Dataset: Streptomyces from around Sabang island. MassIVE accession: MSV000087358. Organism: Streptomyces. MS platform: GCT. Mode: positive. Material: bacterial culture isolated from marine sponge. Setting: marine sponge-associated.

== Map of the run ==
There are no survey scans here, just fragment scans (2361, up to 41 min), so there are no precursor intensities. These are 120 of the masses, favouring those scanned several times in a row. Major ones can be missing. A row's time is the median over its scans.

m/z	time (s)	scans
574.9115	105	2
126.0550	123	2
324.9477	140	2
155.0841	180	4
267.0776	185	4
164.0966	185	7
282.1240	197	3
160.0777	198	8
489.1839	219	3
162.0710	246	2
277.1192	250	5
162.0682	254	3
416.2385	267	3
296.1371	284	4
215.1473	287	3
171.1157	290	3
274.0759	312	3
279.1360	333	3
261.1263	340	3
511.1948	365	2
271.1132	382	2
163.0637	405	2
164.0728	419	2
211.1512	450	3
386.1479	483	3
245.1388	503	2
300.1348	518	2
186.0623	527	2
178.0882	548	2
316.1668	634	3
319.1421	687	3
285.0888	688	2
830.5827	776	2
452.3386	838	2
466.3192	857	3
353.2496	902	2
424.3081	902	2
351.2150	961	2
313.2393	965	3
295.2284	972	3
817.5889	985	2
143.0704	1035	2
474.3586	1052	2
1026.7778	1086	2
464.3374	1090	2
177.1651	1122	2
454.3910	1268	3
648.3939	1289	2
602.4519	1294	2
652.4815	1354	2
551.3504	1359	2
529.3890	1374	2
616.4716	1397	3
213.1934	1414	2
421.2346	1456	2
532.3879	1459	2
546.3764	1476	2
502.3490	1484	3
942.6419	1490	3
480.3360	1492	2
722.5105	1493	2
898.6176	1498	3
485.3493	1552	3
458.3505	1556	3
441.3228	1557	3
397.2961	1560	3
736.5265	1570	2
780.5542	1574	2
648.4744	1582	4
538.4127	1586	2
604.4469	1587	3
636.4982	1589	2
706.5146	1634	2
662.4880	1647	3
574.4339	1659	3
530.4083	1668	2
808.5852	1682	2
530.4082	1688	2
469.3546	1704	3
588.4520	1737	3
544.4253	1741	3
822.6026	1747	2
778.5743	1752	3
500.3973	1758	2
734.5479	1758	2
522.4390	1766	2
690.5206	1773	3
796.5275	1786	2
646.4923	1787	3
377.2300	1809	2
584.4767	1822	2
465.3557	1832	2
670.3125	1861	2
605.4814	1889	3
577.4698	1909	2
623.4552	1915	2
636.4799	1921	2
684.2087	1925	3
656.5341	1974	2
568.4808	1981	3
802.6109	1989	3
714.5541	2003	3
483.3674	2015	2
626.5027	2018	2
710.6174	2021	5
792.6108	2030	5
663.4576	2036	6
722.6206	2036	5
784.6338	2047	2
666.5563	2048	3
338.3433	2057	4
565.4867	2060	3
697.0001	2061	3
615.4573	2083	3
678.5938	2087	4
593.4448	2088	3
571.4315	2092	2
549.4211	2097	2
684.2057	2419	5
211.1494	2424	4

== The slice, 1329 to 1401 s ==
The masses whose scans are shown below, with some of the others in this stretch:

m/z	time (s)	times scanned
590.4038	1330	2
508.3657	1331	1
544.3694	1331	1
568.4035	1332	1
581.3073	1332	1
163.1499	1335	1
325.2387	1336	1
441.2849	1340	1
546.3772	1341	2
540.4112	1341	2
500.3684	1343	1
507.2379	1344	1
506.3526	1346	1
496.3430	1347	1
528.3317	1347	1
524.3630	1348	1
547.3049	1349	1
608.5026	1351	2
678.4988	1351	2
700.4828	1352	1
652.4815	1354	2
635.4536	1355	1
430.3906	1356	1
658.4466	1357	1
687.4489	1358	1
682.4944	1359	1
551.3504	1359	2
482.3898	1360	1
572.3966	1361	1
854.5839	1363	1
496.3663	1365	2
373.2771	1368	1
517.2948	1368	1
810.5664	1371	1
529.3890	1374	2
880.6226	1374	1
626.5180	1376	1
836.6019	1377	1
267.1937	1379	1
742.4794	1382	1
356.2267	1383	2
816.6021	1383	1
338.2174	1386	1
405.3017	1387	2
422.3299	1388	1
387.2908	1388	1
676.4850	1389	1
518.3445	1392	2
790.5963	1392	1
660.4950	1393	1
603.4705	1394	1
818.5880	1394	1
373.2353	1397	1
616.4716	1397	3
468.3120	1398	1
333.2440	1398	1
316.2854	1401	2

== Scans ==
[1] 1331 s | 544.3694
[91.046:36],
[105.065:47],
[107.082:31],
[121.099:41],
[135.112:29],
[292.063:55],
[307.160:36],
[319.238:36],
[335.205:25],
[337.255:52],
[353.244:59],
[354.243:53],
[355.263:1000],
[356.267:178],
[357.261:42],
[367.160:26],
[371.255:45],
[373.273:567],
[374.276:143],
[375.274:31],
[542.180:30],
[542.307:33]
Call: C32H50NO6+; most likely C32H46O6 as [M+NH4]+. No structure assigned.
Annotated peaks:
337.255 C24H33O+
354.243 C23H32NO2+
355.263 C24H35O2+
373.273 C24H37O3+

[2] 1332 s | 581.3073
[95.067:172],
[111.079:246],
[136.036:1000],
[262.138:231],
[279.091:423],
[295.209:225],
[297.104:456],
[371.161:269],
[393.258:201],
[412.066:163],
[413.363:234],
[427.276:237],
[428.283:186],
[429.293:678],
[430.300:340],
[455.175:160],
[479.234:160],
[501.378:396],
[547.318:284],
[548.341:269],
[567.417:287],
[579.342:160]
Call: Losses from the precursor: H2S to 547.318. Formula: undetermined. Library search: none.

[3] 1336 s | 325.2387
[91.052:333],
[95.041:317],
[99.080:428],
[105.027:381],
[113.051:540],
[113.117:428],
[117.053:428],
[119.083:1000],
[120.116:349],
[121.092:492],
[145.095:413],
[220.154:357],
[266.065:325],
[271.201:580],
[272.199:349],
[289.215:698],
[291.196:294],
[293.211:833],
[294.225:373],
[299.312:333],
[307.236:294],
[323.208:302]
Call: Tentative composition C19H33O4+. Much of the strong signal is not assigned to this ion.

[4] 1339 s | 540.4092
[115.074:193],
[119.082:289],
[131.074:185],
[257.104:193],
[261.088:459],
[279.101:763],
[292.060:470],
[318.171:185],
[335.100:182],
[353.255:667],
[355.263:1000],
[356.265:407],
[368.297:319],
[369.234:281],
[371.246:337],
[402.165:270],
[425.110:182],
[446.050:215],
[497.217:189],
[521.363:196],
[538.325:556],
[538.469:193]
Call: By mass alone: 119.082 C4H11N2O2+. Formula: undetermined. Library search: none.

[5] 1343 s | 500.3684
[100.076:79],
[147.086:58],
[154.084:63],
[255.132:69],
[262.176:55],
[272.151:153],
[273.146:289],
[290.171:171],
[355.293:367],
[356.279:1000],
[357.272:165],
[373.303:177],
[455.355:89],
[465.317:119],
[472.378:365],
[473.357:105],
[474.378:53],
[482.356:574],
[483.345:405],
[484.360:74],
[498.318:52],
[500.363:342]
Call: Losses from the precursor: H2O to 482.356, HCN to 473.357. Formula: undetermined. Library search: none.

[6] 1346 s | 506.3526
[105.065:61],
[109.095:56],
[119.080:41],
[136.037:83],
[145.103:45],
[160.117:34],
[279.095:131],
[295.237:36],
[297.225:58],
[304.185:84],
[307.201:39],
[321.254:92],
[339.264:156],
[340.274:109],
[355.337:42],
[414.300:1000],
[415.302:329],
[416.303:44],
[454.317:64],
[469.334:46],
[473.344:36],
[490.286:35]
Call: C29H48NO6+; most likely C29H47NO6 as [M+H]+. No structure assigned.
Annotated peaks:
355.337 C26H43+
414.300 C26H40NO3+ (C3H8O3 lost)
454.317 C25H44NO6+ (C4H4 lost)

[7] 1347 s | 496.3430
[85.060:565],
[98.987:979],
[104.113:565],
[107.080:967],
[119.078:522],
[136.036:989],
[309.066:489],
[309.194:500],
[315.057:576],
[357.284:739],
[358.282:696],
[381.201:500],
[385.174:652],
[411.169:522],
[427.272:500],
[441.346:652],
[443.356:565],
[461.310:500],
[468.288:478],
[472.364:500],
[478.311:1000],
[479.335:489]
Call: Tentative composition C24H51NO7P+.

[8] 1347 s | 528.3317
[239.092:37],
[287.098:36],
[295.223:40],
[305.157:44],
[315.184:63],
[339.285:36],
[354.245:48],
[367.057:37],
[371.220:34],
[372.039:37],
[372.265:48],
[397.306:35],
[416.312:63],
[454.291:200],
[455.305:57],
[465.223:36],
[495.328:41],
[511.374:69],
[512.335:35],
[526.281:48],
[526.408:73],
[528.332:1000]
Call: Appears at about the same time as scan 6, and the two masses fit one molecule, C29H47NO6, as [M+H]+ there and [M+Na]+ here. That would make the ion C29H47NNaO6+.

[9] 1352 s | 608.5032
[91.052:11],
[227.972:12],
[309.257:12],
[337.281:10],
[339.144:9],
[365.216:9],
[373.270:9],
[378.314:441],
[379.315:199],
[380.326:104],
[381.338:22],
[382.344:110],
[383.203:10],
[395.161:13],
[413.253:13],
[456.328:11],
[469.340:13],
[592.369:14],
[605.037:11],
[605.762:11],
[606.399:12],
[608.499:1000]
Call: Formula candidates: C35H66N3O5+, score 0.08. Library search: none.

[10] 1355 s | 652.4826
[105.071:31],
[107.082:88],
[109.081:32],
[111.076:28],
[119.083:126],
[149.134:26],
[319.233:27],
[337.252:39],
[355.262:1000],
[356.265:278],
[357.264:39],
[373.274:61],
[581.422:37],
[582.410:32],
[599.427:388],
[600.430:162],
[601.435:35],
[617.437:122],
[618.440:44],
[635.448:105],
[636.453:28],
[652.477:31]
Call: C37H66NO8+; most likely C37H62O8 as [M+NH4]+. No structure assigned.
Annotated peaks:
355.262 C24H35O2+
373.274 C24H37O3+
652.477 C37H66NO8+ (precursor)
Chance of each structure for C37H62O8 [M+NH4]+:
CCC(C)(C)C(=O)OC1CCC2(C)C(C1)CC(O)C1C2CC(O)C2(C)C(C(C)CCC(=O)OCCC(=O)OC(C)(C)C)CCC12 0.12
CC(CCC(=O)O)C1CCC2C3C(O)CC4CC(OC(=O)CCCCCCCCCCCC(=O)O)CCC4(C)C3CC(O)C12C (in silico) 0.05
other 0.83

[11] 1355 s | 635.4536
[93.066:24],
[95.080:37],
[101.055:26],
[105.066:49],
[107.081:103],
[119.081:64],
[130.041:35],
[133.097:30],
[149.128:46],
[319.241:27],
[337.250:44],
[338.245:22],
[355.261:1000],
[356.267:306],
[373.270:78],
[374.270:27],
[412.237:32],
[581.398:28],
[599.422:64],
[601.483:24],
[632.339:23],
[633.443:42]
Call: Appears at about the same time as scan 10, and together they fit one molecule, C37H62O8, as [M+NH4]+ there and [M+H]+ here. So this ion is probably C37H63O8+.

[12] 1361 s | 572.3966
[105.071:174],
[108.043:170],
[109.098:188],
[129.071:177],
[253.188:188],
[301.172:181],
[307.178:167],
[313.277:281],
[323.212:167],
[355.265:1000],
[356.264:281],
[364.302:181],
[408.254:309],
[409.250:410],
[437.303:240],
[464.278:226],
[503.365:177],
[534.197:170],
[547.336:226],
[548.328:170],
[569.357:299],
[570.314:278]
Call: Tentative composition C34H54NO6+.

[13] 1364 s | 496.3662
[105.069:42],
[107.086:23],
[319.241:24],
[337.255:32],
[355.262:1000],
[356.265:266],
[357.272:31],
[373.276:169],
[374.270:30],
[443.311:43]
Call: The ion is C28H50NO6+. Much of the strong signal is not assigned to this ion.

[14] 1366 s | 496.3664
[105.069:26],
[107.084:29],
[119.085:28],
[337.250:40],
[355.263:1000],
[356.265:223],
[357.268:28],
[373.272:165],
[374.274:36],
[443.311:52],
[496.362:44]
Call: The ion is C28H50NO6+. Much of the strong signal is not assigned to this ion.

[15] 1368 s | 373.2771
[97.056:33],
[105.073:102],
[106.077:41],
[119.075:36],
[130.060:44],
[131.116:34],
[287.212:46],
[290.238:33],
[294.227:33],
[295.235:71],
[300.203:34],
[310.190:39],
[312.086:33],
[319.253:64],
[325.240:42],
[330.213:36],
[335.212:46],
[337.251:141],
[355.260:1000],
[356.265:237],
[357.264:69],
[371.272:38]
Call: Tentative composition C24H37O3+.

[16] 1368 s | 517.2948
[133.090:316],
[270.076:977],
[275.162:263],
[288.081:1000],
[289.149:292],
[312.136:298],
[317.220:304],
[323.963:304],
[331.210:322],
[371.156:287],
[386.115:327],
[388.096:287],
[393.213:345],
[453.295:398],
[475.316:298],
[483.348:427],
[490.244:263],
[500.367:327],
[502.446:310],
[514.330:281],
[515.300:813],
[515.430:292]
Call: Tentative composition C28H46KO6+. This ion alone may not settle the call.

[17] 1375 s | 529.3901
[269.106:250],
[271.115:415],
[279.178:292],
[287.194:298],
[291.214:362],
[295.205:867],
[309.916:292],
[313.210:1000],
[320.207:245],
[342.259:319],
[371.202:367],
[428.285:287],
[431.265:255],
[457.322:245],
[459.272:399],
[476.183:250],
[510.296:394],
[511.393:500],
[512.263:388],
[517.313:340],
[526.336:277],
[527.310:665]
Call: Tentative composition C33H53O5+. Much of the strong signal is not assigned to this ion.

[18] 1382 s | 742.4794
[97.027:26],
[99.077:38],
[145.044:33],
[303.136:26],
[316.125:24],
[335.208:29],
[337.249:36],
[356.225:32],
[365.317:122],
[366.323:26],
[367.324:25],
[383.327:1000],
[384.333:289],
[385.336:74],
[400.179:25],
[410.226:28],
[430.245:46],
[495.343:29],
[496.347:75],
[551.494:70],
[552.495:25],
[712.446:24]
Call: C39H68NO12+; most likely C39H64O12 as [M+NH4]+. No structure assigned. Much of the strong signal is not assigned to this ion.

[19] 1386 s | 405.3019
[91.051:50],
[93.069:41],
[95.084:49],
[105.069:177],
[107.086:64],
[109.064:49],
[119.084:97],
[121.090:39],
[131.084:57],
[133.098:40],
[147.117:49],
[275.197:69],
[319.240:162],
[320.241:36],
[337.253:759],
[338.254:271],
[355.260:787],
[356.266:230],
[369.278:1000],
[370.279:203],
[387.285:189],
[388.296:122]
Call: Tentative composition C25H41O4+.

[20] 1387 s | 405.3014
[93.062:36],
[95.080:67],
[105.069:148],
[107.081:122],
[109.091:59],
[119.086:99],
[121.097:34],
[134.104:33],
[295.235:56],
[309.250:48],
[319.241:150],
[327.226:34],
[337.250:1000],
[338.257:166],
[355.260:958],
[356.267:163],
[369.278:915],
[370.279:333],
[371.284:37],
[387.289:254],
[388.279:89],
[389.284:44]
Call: Tentative composition C25H41O4+. This ion alone may not settle the call.

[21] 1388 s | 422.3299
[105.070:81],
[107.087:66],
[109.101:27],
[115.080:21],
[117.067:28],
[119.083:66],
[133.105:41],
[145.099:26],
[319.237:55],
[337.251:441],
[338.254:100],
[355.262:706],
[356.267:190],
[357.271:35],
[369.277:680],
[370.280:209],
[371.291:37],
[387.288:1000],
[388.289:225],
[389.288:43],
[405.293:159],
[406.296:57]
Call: Tentative composition C25H44NO4+. This ion alone may not settle the call.
Annotated peaks:
105.070 C8H9+
355.262 C24H35O2+
369.277 C25H37O2+ (2 H2O + NH3 lost)
387.288 C25H39O3+ (H2O + NH3 lost)

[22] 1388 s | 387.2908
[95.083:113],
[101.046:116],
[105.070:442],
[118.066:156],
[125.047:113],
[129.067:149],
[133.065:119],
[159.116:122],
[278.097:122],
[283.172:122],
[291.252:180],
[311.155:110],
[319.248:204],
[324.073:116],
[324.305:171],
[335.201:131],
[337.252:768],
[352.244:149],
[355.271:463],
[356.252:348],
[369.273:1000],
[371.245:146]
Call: Tentative composition C25H39O3+. Much of the strong signal is not assigned to this ion.

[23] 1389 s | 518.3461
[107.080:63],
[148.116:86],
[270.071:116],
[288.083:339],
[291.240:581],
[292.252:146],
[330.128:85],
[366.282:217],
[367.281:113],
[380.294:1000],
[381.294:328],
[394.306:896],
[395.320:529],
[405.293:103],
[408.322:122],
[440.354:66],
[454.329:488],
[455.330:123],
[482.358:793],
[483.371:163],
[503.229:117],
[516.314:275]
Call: Losses from the precursor: CH2O2 + H2O to 454.329. Formula: undetermined. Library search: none.

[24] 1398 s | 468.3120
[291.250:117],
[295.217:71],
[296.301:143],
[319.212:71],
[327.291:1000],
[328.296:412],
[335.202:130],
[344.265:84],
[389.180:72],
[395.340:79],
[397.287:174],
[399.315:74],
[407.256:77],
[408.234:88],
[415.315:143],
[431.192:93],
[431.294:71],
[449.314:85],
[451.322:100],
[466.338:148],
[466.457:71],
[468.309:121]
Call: lysophosphatidylethanolamine; LPE 17:0; C22H46NO7P; [M+H]+.
Annotated peaks:
327.291 C20H39O3+
407.256 C20H40O6P+ (C2H7NO lost)
468.309 C22H47NO7P+ (precursor)

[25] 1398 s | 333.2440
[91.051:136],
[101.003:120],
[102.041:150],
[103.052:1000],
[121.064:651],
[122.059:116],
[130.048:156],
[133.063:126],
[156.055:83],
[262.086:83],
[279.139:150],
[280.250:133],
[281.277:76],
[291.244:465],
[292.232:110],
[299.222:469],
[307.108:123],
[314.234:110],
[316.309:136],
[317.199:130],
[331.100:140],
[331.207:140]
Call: Tentative composition C21H33O3+. Much of the strong signal is not assigned to this ion.

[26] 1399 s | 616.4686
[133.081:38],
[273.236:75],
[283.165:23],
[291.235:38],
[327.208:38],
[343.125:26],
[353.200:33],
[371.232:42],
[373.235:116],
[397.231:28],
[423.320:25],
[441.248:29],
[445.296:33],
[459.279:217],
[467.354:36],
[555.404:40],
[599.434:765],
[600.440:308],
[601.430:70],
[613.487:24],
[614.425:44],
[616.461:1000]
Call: Tentative composition C30H66NO11+. The call may need more than this one scan.
Annotated peaks:
291.235 C19H31O2+
459.279 C20H43O11+
599.434 C30H63O11+ (NH3 lost)
616.461 C30H66NO11+ (precursor)
Chance of each structure for C30H62O11 [M+NH4]+:
CCCCCCCCCCOCCOCCOCCOCCOCCOCCOCCOCCOCCOCCO 0.31
other 0.69

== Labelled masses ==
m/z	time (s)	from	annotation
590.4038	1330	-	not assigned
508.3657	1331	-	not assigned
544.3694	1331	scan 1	probably C32H46O6 [M+NH4]+
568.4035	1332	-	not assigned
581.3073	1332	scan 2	not assigned
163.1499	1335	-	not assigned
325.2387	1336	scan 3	tentatively C19H33O4+ (the spectrum may be mixed)
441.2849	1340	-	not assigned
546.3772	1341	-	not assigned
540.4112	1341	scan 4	not assigned
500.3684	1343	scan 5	not assigned
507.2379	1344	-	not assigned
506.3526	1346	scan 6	probably C29H47NO6 [M+H]+
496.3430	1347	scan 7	tentatively C24H51NO7P+
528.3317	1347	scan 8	tentatively C29H47NNaO6+
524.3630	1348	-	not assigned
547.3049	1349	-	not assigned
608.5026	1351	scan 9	not assigned
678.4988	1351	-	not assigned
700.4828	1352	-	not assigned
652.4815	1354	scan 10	probably C37H62O8 [M+NH4]+
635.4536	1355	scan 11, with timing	probably [M+H]+ of the molecule that gives 652.4815 (C37H62O8)
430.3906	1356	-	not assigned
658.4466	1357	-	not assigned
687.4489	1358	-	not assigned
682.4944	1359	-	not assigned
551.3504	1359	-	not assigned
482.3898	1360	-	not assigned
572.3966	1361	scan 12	tentatively C34H54NO6+
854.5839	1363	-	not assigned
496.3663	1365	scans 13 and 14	probably C28H50NO6+ (the spectrum may be mixed)
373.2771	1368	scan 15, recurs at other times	tentatively C24H37O3+ (perhaps background, or a peak's tail)
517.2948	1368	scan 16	tentatively C28H46KO6+
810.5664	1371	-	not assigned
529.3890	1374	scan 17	tentatively C33H53O5+ (the spectrum may be mixed)
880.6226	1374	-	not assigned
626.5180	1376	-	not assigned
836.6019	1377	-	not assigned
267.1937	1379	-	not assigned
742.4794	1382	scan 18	probably C39H64O12 [M+NH4]+ (the spectrum may be mixed)
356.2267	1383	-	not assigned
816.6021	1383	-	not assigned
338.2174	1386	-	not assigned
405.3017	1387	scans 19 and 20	tentatively C25H41O4+
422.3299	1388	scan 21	tentatively C25H44NO4+
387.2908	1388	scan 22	tentatively C25H39O3+ (the spectrum may be mixed)
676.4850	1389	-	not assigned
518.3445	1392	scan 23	not assigned
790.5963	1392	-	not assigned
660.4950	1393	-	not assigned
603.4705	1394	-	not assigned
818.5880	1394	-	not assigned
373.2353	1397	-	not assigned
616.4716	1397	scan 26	tentatively C30H66NO11+
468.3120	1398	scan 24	LPE 17:0, C22H46NO7P [M+H]+
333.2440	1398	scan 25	tentatively C21H33O3+ (the spectrum may be mixed)
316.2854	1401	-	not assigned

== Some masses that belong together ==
- At 1354 s, 2 masses probably come from one molecule, C37H62O8: 652.4815 [M+NH4]+ and 635.4536 [M+H]+.